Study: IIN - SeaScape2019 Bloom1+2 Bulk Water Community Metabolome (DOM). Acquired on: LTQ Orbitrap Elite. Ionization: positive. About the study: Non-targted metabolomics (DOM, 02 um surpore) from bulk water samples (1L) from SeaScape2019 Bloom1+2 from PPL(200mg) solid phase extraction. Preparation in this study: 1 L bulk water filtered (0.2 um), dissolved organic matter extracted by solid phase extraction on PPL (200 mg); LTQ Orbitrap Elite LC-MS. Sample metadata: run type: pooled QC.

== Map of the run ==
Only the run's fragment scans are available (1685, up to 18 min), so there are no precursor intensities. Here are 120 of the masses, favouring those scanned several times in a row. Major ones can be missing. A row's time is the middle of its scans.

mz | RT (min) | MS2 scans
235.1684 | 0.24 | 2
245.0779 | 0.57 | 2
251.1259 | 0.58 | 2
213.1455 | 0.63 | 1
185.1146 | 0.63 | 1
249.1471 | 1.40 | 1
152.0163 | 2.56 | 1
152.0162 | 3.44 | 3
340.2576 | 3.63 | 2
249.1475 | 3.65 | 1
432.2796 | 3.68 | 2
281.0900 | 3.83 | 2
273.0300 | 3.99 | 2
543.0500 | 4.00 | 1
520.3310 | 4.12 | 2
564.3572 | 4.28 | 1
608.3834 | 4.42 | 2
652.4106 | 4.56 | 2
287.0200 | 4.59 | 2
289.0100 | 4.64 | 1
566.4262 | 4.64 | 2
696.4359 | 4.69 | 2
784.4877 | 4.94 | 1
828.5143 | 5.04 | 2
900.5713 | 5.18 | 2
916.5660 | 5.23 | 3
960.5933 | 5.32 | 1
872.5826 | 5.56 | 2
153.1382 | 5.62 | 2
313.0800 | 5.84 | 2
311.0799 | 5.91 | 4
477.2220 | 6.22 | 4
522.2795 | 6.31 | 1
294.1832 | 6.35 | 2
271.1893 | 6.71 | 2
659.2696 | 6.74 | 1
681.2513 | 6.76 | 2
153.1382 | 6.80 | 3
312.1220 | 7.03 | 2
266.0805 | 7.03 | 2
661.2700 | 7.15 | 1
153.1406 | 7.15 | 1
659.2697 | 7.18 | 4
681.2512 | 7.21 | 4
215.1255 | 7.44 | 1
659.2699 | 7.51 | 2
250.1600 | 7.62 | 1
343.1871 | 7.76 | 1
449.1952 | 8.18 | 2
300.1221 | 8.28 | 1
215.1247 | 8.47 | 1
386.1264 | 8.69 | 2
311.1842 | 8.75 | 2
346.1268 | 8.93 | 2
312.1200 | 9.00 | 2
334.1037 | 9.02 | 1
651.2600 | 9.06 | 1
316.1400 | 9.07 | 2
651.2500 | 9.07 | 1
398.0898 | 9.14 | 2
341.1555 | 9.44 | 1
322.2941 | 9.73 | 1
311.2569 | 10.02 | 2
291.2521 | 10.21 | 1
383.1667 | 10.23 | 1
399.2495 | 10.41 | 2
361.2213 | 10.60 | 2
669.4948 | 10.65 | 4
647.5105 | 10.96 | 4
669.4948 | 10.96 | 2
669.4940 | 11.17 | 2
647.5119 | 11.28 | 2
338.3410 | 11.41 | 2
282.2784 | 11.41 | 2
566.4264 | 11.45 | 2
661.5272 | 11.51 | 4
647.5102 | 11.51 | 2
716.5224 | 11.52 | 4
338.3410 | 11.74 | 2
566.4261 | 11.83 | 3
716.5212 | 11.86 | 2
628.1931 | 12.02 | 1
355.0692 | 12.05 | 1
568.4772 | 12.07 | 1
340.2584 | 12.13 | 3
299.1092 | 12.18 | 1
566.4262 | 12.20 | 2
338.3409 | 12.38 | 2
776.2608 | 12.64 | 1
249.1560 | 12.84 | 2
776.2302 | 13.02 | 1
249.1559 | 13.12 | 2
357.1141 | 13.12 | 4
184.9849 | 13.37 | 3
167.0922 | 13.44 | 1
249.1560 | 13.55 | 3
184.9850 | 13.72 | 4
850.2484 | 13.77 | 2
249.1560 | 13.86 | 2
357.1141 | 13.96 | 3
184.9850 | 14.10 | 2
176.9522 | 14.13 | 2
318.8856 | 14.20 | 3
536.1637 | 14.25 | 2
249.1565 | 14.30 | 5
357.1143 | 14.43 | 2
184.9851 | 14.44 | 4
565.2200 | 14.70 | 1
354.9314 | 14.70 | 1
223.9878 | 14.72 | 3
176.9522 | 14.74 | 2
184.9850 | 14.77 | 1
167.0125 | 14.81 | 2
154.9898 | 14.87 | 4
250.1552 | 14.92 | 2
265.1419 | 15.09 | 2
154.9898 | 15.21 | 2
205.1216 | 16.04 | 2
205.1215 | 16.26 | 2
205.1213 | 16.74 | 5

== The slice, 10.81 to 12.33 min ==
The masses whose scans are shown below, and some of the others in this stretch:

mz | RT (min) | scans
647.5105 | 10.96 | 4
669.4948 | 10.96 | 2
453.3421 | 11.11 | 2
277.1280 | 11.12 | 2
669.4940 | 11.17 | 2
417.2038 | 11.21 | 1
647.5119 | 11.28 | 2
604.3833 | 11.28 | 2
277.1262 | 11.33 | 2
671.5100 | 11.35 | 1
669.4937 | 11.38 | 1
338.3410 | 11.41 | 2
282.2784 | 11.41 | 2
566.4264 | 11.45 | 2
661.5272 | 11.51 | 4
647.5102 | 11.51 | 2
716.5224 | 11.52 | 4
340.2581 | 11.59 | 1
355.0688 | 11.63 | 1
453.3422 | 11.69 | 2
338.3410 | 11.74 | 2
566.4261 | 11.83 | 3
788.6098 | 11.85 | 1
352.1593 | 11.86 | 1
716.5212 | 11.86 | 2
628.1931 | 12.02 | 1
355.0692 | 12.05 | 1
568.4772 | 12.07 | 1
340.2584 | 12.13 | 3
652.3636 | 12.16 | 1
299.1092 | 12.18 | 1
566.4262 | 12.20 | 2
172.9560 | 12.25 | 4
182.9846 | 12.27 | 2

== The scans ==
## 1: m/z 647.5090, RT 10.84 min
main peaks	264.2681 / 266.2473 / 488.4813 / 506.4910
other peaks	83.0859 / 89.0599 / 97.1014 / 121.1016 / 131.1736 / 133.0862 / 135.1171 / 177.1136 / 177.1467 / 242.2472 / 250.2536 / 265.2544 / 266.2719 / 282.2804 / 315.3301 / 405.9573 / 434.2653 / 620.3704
A weak lead: PE-Cer 33:1;O2, C35H71N2O6P, [M+H]+. (p = 0.62).
Peak formulas, by exact mass: 506.4910 C33H64NO2+ | 488.4813 C33H62NO+ | 266.2473 C17H32NO+ | 264.2681 C18H34N+ | 135.1171 C10H15+ | 121.1016 C9H13+ | 97.1014 C7H13+

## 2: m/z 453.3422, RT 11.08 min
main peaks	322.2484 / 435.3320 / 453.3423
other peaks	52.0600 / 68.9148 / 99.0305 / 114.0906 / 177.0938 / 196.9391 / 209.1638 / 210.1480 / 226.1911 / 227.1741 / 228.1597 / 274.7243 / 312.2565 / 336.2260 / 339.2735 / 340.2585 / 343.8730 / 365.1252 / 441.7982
Tentatively O=C1CCCCCNC(=O)CCCCCNC(=O)CCCCCNC(=O)CCCCCN1 (C24H44N4O4, [M+H]+). (p = 0.52).
Possible structures for C24H44N4O4 [M+H]+ (probability): O=C1CCCCCNC(=O)CCCCCNC(=O)CCCCCNC(=O)CCCCCN1 0.52 | something else 0.48
Peak formulas, by exact mass: 453.3423 C24H45N4O4+ (precursor) | 435.3320 C24H43N4O3+ | 340.2585 C18H34N3O3+ | 322.2484 C18H32N3O2+ | 228.1597 C12H22NO3+ | 226.1911 C12H24N3O+ | 209.1638 C12H21N2O+

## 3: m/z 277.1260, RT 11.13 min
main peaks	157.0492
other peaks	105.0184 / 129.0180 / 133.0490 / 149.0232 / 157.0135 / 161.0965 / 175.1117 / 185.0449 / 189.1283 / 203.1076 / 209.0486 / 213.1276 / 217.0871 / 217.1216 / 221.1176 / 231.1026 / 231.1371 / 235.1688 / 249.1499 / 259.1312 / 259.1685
[M+H]+ of C12H20O7; probably Triethyl citrate, CCOC(=O)CC(O)(CC(=O)OCC)C(=O)OCC or a near isomer. (p = 0.78).
Possible structures for C12H20O7 [M+H]+ (probability): Triethyl citrate, CCOC(=O)CC(O)(CC(=O)OCC)C(=O)OCC 0.30 | diethyl 3-hydroxy-3-(2-methoxyacetyl)pentanedioate, CCOC(=O)CC(O)(CC(=O)OCC)C(=O)COC 0.03 | something else 0.67
Peak formulas, by exact mass: 157.0492 C7H9O4+ | 149.0232 C8H5O3+ | 133.0490 C5H9O4+ | 129.0180 C5H5O4+

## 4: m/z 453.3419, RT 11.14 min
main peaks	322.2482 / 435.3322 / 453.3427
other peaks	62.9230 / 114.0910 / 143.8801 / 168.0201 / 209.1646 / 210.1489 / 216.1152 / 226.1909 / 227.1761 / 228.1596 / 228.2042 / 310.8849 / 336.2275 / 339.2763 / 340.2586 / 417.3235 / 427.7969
Tentatively O=C1CCCCCNC(=O)CCCCCNC(=O)CCCCCNC(=O)CCCCCN1 (C24H44N4O4, [M+H]+). (p = 0.52).
Possible structures for C24H44N4O4 [M+H]+ (probability): O=C1CCCCCNC(=O)CCCCCNC(=O)CCCCCNC(=O)CCCCCN1 0.52 | something else 0.48
Peak formulas, by exact mass: 453.3427 C24H45N4O4+ (precursor) | 435.3322 C24H43N4O3+ | 340.2586 C18H34N3O3+ | 322.2482 C18H32N3O2+ | 226.1909 C12H24N3O+ | 209.1646 C12H21N2O+

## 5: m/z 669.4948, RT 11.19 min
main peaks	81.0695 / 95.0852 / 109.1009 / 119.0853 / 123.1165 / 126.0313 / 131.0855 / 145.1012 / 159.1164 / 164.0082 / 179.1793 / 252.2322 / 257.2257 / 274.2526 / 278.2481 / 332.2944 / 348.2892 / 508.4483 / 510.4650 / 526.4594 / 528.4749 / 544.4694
A weak lead: PE-Cer 33:1;O2, C35H71N2O6P, [M+Na]+. Another ion of the same compound would help confirm this. (p = 0.51).
Peak formulas, by exact mass: 544.4694 C33H63NNaO3+ | 528.4749 C33H63NNaO2+ | 348.2892 C22H38NO2+ | 332.2944 C22H38NO+ | 278.2481 C18H32NO+ | 274.2526 C19H32N+ | 257.2257 C19H29+ | 252.2322 C16H30NO+ | 179.1793 C13H23+ | 164.0082 C2H8NNaO4P+ | 159.1164 C12H15+ | 145.1012 C11H13+ | 131.0855 C10H11+ | 123.1165 C9H15+ | 119.0853 C9H11+ | 109.1009 C8H13+ | 95.0852 C7H11+ | 81.0695 C6H9+

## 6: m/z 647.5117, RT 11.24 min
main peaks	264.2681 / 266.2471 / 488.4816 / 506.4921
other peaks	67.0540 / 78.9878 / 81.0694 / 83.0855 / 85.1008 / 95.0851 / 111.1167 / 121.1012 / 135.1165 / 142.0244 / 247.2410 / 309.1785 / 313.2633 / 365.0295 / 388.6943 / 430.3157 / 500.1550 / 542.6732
A weak lead: PE-Cer 33:1;O2, C35H71N2O6P, [M+H]+. (p = 0.62).
Peak formulas, by exact mass: 506.4921 C33H64NO2+ | 488.4816 C33H62NO+ | 266.2471 C17H32NO+ | 264.2681 C18H34N+ | 135.1165 C10H15+ | 83.0855 C6H11+

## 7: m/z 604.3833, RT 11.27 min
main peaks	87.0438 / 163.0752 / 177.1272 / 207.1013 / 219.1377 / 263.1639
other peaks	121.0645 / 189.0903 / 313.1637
Likely Cc1cc(CCC(=O)OCCOCCOCCOC(=O)CCc2cc(C)c(O)c(C(C)(C)C)c2)cc(C(C)(C)C)c1O (C34H50O8, [M+NH4]+). (p = 0.85). Class: Benzene and substituted derivatives.
Possible structures for C34H50O8 [M+NH4]+ (probability): Cc1cc(CCC(=O)OCCOCCOCCOC(=O)CCc2cc(C)c(O)c(C(C)(C)C)c2)cc(C(C)(C)C)c1O 0.85 | something else 0.15
Peak formulas, by exact mass: 263.1639 C16H23O3+ | 219.1377 C14H19O2+ | 207.1013 C12H15O3+ | 177.1272 C12H17O+ | 163.0752 C10H11O2+ | 121.0645 C8H9O+ | 87.0438 C4H7O2+

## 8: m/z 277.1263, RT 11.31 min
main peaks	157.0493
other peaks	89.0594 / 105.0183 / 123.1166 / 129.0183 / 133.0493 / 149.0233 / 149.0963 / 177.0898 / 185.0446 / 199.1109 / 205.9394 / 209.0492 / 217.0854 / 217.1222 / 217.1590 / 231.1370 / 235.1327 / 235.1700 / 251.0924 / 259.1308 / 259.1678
[M+H]+ of C12H20O7; probably Triethyl citrate, CCOC(=O)CC(O)(CC(=O)OCC)C(=O)OCC or a near isomer. (p = 0.77).
Possible structures for C12H20O7 [M+H]+ (probability): Triethyl citrate, CCOC(=O)CC(O)(CC(=O)OCC)C(=O)OCC 0.30 | diethyl 3-hydroxy-3-(2-methoxyacetyl)pentanedioate, CCOC(=O)CC(O)(CC(=O)OCC)C(=O)COC 0.03 | something else 0.67
Peak formulas, by exact mass: 157.0493 C7H9O4+ | 133.0493 C5H9O4+

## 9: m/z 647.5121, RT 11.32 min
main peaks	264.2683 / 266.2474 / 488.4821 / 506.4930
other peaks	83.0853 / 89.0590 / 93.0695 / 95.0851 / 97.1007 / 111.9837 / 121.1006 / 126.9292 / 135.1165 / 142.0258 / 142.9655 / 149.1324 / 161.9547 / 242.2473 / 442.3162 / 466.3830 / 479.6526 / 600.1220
A weak lead: PE-Cer 33:1;O2, C35H71N2O6P, [M+H]+. (p = 0.63).
Peak formulas, by exact mass: 506.4930 C33H64NO2+ | 488.4821 C33H62NO+ | 266.2474 C17H32NO+ | 264.2683 C18H34N+ | 135.1165 C10H15+ | 121.1006 C9H13+

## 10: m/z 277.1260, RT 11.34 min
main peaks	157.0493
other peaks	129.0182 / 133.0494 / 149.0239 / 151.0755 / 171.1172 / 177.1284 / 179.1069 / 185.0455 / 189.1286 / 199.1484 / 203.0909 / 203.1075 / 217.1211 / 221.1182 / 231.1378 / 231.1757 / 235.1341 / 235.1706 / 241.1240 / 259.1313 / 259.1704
[M+H]+ of C12H20O7; probably Triethyl citrate, CCOC(=O)CC(O)(CC(=O)OCC)C(=O)OCC or a near isomer. (p = 0.77).
Possible structures for C12H20O7 [M+H]+ (probability): Triethyl citrate, CCOC(=O)CC(O)(CC(=O)OCC)C(=O)OCC 0.30 | diethyl 3-hydroxy-3-(2-methoxyacetyl)pentanedioate, CCOC(=O)CC(O)(CC(=O)OCC)C(=O)COC 0.03 | something else 0.67
Peak formulas, by exact mass: 157.0493 C7H9O4+ | 133.0494 C5H9O4+ | 129.0182 C5H5O4+

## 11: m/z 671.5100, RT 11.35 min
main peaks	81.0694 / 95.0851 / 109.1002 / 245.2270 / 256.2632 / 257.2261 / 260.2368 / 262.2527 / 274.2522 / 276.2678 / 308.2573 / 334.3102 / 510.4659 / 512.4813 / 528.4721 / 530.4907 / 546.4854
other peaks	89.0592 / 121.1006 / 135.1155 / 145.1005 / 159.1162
Probably PE-Cer 35:3;O2, C37H71N2O6P, as [M+H]+. (p = 0.74).
Peak formulas, by exact mass: 546.4854 C35H64NO3+ | 530.4907 C35H64NO2+ | 512.4813 C35H62NO+ | 510.4659 C35H60NO+ | 334.3102 C22H40NO+ | 308.2573 C19H34NO2+ | 276.2678 C19H34N+ | 274.2522 C19H32N+ | 262.2527 C18H32N+ | 260.2368 C18H30N+ | 257.2261 C19H29+ | 256.2632 C16H34NO+ | 245.2270 C18H29+ | 159.1162 C12H15+ | 145.1005 C11H13+ | 135.1155 C10H15+ | 121.1006 C9H13+ | 109.1002 C8H13+ | 95.0851 C7H11+ | 81.0694 C6H9+

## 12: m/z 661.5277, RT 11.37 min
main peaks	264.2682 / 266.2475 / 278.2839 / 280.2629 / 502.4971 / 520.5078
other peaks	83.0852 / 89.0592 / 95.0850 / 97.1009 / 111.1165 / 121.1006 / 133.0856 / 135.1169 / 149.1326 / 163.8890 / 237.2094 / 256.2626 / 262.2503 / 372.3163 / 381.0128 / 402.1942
Probably PE-Cer 34:1;O2, C36H73N2O6P, as [M+H]+. (p = 0.80).
Peak formulas, by exact mass: 520.5078 C34H66NO2+ | 502.4971 C34H64NO+ | 280.2629 C18H34NO+ | 278.2839 C19H36N+ | 266.2475 C17H32NO+ | 264.2682 C18H34N+ | 135.1169 C10H15+ | 121.1006 C9H13+ | 95.0850 C7H11+ | 83.0852 C6H11+

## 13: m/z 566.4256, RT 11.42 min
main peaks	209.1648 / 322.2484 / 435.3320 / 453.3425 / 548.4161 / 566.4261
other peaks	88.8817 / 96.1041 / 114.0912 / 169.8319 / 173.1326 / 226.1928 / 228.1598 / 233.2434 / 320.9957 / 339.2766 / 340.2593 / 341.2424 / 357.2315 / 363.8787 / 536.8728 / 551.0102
Likely formula C30H55N5O5 ([M+H]+, ion C30H56N5O5+). (p = 0.81).
Possible structures for C30H55N5O5 [M+H]+ (probability): O=C1CCCCCNC(=O)CCCCCNC(=O)CCCCCNC(=O)CCCCCNC(=O)CCCCCN1 0.39 | something else 0.61
Peak formulas, by exact mass: 566.4261 C30H56N5O5+ (precursor) | 548.4161 C30H54N5O4+ | 453.3425 C24H45N4O4+ | 435.3320 C24H43N4O3+ | 341.2424 C18H33N2O4+ | 340.2593 C18H34N3O3+ | 322.2484 C18H32N3O2+ | 228.1598 C12H22NO3+ | 209.1648 C12H21N2O+ | 114.0912 C6H12NO+

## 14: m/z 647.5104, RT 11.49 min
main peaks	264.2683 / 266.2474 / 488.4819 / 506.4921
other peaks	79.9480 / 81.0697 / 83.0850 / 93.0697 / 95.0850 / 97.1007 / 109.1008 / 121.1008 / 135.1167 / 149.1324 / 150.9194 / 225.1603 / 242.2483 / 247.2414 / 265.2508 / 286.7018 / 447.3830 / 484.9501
A weak lead: PE-Cer 33:1;O2, C35H71N2O6P, [M+H]+. (p = 0.63).
Peak formulas, by exact mass: 506.4921 C33H64NO2+ | 488.4819 C33H62NO+ | 266.2474 C17H32NO+ | 264.2683 C18H34N+ | 121.1008 C9H13+

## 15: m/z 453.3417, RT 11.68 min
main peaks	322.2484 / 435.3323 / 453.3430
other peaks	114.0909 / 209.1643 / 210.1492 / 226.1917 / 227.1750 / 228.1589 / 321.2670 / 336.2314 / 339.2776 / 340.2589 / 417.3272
Tentatively O=C1CCCCCNC(=O)CCCCCNC(=O)CCCCCNC(=O)CCCCCN1 (C24H44N4O4, [M+H]+). (p = 0.52).
Possible structures for C24H44N4O4 [M+H]+ (probability): O=C1CCCCCNC(=O)CCCCCNC(=O)CCCCCNC(=O)CCCCCN1 0.52 | something else 0.48
Peak formulas, by exact mass: 453.3430 C24H45N4O4+ (precursor) | 435.3323 C24H43N4O3+ | 340.2589 C18H34N3O3+ | 322.2484 C18H32N3O2+ | 228.1589 C12H22NO3+ | 226.1917 C12H24N3O+ | 209.1643 C12H21N2O+

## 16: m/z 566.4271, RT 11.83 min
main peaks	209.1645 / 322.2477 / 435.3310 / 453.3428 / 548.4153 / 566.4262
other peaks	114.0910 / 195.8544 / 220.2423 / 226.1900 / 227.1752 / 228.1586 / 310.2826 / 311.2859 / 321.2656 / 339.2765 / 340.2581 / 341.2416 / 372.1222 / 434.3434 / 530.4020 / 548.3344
Likely formula C30H55N5O5 ([M+H]+, ion C30H56N5O5+). (p = 0.84).
Possible structures for C30H55N5O5 [M+H]+ (probability): O=C1CCCCCNC(=O)CCCCCNC(=O)CCCCCNC(=O)CCCCCNC(=O)CCCCCN1 0.51 | something else 0.49
Peak formulas, by exact mass: 566.4262 C30H56N5O5+ (precursor) | 548.4153 C30H54N5O4+ | 453.3428 C24H45N4O4+ | 435.3310 C24H43N4O3+ | 341.2416 C18H33N2O4+ | 322.2477 C18H32N3O2+ | 228.1586 C12H22NO3+ | 209.1645 C12H21N2O+ | 114.0910 C6H12NO+

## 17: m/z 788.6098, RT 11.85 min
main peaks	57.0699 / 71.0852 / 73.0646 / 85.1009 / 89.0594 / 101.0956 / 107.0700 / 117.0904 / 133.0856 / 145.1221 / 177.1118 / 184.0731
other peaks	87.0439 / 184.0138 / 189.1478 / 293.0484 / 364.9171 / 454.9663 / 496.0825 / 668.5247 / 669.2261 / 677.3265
Fragments with one fitting formula: 107.0700 C4H11O3+, 89.0594 C4H9O2+, 87.0439 C4H7O2+, 85.1009 C6H13+, 71.0852 C5H11+, 57.0699 C4H9+. Often a marker: 89.0594 (polyethylene glycol unit); isomers are possible.

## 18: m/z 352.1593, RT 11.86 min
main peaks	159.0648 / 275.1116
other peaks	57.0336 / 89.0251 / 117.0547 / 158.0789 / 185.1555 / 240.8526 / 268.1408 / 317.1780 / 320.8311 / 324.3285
Tentatively [2-acetyloxy-3-(2,3-diacetyloxypropoxy)propyl] acetate, CC(=O)OCC(COCC(COC(C)=O)OC(C)=O)OC(C)=O or a related isomer (C14H22O9, [M+NH4]+). (p = 0.51).
Possible structures for C14H22O9 [M+NH4]+ (probability): [2-acetyloxy-3-(2,3-diacetyloxypropoxy)propyl] acetate, CC(=O)OCC(COCC(COC(C)=O)OC(C)=O)OC(C)=O 0.27 | CC(=O)OCC(COC(C)=O)OC(COC(C)=O)COC(C)=O 0.13 | CC(=O)OCC(COC(C)=O)OCC(COC(C)=O)OC(C)=O 0.09 | something else 0.51
Peak formulas, by exact mass: 275.1116 C12H19O7+ | 159.0648 C7H11O4+

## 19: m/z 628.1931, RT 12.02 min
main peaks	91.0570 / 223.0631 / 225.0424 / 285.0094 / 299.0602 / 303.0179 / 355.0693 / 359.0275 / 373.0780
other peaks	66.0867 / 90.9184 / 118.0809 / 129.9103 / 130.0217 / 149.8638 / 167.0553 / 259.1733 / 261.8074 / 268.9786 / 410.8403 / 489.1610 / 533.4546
Reads as siloxane background ion. (p = 0.95)

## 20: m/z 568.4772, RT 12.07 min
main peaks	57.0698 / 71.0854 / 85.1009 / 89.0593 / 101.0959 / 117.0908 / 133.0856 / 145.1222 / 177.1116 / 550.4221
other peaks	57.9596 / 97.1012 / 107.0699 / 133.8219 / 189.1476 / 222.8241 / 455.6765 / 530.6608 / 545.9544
Tentatively CCCCCCCCCCCCCCCCOCCOCCOCCOCCOCCOCCOCCO or a related isomer (C30H62O8, [M+NH4]+). (p = 0.62).
Peak formulas, by exact mass: 189.1476 C10H21O3+ | 145.1222 C8H17O2+ | 117.0908 C6H13O2+ | 107.0699 C4H11O3+ | 101.0959 C6H13O+ | 97.1012 C7H13+ | 85.1009 C6H13+ | 71.0854 C5H11+ | 57.0698 C4H9+

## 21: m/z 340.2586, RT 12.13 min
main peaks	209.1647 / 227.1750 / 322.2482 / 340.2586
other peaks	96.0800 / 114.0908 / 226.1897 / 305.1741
Likely formula C18H33N3O3 ([M+H]+, ion C18H34N3O3+). (p = 0.92).
Possible structures for C18H33N3O3 [M+H]+ (probability): O=C1CCCCCNC(=O)CCCCCNC(=O)CCCCCN1 0.50 | something else 0.50
Peak formulas, by exact mass: 340.2586 C18H34N3O3+ (precursor) | 322.2482 C18H32N3O2+ | 227.1750 C12H23N2O2+ | 209.1647 C12H21N2O+

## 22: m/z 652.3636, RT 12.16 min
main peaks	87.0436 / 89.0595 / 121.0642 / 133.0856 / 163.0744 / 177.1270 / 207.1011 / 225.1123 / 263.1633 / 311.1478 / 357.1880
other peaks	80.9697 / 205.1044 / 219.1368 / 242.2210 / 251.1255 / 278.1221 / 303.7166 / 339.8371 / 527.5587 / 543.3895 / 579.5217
Likely formula C34H50O11 ([M+NH4]+, ion C34H54NO11+). (p = 0.77).
Peak formulas, by exact mass: 357.1880 C18H29O7+ | 311.1478 C16H23O6+ | 278.1221 C11H20NO7+ | 263.1633 C16H23O3+ | 225.1123 C12H17O4+ | 219.1368 C14H19O2+ | 207.1011 C12H15O3+ | 177.1270 C12H17O+ | 163.0744 C10H11O2+ | 133.0856 C6H13O3+ | 121.0642 C8H9O+ | 89.0595 C4H9O2+ | 87.0436 C4H7O2+

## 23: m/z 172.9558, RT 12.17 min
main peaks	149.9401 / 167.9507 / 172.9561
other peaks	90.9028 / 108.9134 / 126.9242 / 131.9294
Reads as inorganic or metal-containing ion. (p = 0.80)

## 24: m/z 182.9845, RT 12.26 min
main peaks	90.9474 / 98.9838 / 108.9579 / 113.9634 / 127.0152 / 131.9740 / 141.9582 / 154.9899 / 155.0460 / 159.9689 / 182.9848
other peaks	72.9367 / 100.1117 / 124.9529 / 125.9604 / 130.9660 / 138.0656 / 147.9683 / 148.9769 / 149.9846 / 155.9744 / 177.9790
Reads as inorganic or metal-containing ion. (p = 0.80)

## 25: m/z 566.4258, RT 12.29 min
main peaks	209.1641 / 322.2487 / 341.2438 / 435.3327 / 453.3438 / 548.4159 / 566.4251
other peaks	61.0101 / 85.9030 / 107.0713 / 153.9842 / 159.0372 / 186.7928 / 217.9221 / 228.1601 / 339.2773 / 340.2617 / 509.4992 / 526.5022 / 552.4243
Tentatively O=C1CCCCCNC(=O)CCCCCNC(=O)CCCCCNC(=O)CCCCCNC(=O)CCCCCN1 (C30H55N5O5, [M+H]+). (p = 0.63).
Possible structures for C30H55N5O5 [M+H]+ (probability): O=C1CCCCCNC(=O)CCCCCNC(=O)CCCCCNC(=O)CCCCCNC(=O)CCCCCN1 0.63 | something else 0.37
Peak formulas, by exact mass: 566.4251 C30H56N5O5+ (precursor) | 548.4159 C30H54N5O4+ | 435.3327 C24H43N4O3+ | 341.2438 C18H33N2O4+ | 322.2487 C18H32N3O2+ | 228.1601 C12H22NO3+ | 209.1641 C12H21N2O+

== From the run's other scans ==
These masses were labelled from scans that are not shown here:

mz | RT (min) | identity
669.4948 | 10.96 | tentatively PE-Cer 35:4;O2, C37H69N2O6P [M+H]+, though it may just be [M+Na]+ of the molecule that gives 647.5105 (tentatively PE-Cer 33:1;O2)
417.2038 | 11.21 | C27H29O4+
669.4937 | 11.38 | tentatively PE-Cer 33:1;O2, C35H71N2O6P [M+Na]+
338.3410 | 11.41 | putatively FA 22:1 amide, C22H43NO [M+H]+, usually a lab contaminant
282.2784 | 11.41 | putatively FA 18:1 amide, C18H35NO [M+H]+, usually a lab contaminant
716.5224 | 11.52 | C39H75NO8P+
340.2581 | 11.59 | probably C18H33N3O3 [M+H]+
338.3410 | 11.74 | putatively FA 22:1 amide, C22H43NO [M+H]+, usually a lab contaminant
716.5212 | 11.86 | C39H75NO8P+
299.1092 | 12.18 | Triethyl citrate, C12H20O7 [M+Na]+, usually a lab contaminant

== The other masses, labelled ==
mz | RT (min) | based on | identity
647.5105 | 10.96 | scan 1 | tentatively PE-Cer 33:1;O2, C35H71N2O6P [M+H]+
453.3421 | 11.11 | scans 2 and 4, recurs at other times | tentatively O=C1CCCCCNC(=O)CCCCCNC(=O)CCCCCNC(=O)CCCCCN1, C24H44N4O4 [M+H]+, usually a lab contaminant (perhaps background, or a peak's tail)
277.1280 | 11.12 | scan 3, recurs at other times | likely Triethyl citrate or an isomer, C12H20O7 [M+H]+, usually a lab contaminant (perhaps background, or a peak's tail)
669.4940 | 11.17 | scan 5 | tentatively PE-Cer 33:1;O2, C35H71N2O6P [M+Na]+
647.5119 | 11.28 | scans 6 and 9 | tentatively PE-Cer 33:1;O2, C35H71N2O6P [M+H]+
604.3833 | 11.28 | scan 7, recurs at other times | likely Cc1cc(CCC(=O)OCCOCCOCCOC(=O)CCc2cc(C)c(O)c(C(C)(C)C)c2)cc(C(C)(C)C)c1O, C34H50O8 [M+NH4]+, usually a lab contaminant (perhaps background, or a peak's tail)
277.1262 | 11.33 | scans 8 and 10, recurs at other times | likely Triethyl citrate or an isomer, C12H20O7 [M+H]+, usually a lab contaminant (perhaps background, or a peak's tail)
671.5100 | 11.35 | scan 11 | likely PE-Cer 35:3;O2, C37H71N2O6P [M+H]+
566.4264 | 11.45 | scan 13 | probably C30H55N5O5 [M+H]+
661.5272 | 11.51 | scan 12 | likely PE-Cer 34:1;O2, C36H73N2O6P [M+H]+
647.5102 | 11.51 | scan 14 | tentatively PE-Cer 33:1;O2, C35H71N2O6P [M+H]+
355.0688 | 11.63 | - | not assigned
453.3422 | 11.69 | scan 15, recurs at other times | tentatively O=C1CCCCCNC(=O)CCCCCNC(=O)CCCCCNC(=O)CCCCCN1, C24H44N4O4 [M+H]+, usually a lab contaminant (perhaps background, or a peak's tail)
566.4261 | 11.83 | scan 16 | probably C30H55N5O5 [M+H]+
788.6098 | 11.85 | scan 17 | not assigned
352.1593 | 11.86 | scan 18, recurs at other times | tentatively [2-acetyloxy-3-(2,3-diacetyloxypropoxy)propyl] acetate or an isomer, C14H22O9 [M+NH4]+ (perhaps background, or a peak's tail)
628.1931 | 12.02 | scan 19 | probably a siloxane background ion
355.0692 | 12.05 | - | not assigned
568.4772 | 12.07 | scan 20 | tentatively CCCCCCCCCCCCCCCCOCCOCCOCCOCCOCCOCCOCCO or an isomer, C30H62O8 [M+NH4]+, usually a lab contaminant
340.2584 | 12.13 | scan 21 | probably C18H33N3O3 [M+H]+
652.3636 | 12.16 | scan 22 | probably C34H50O11 [M+NH4]+
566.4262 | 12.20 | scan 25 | tentatively O=C1CCCCCNC(=O)CCCCCNC(=O)CCCCCNC(=O)CCCCCNC(=O)CCCCCN1, C30H55N5O5 [M+H]+, usually a lab contaminant
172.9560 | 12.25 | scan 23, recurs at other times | probably an inorganic or metal-containing ion (perhaps background, or a peak's tail)
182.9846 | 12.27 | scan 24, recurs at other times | probably an inorganic or metal-containing ion (perhaps background, or a peak's tail)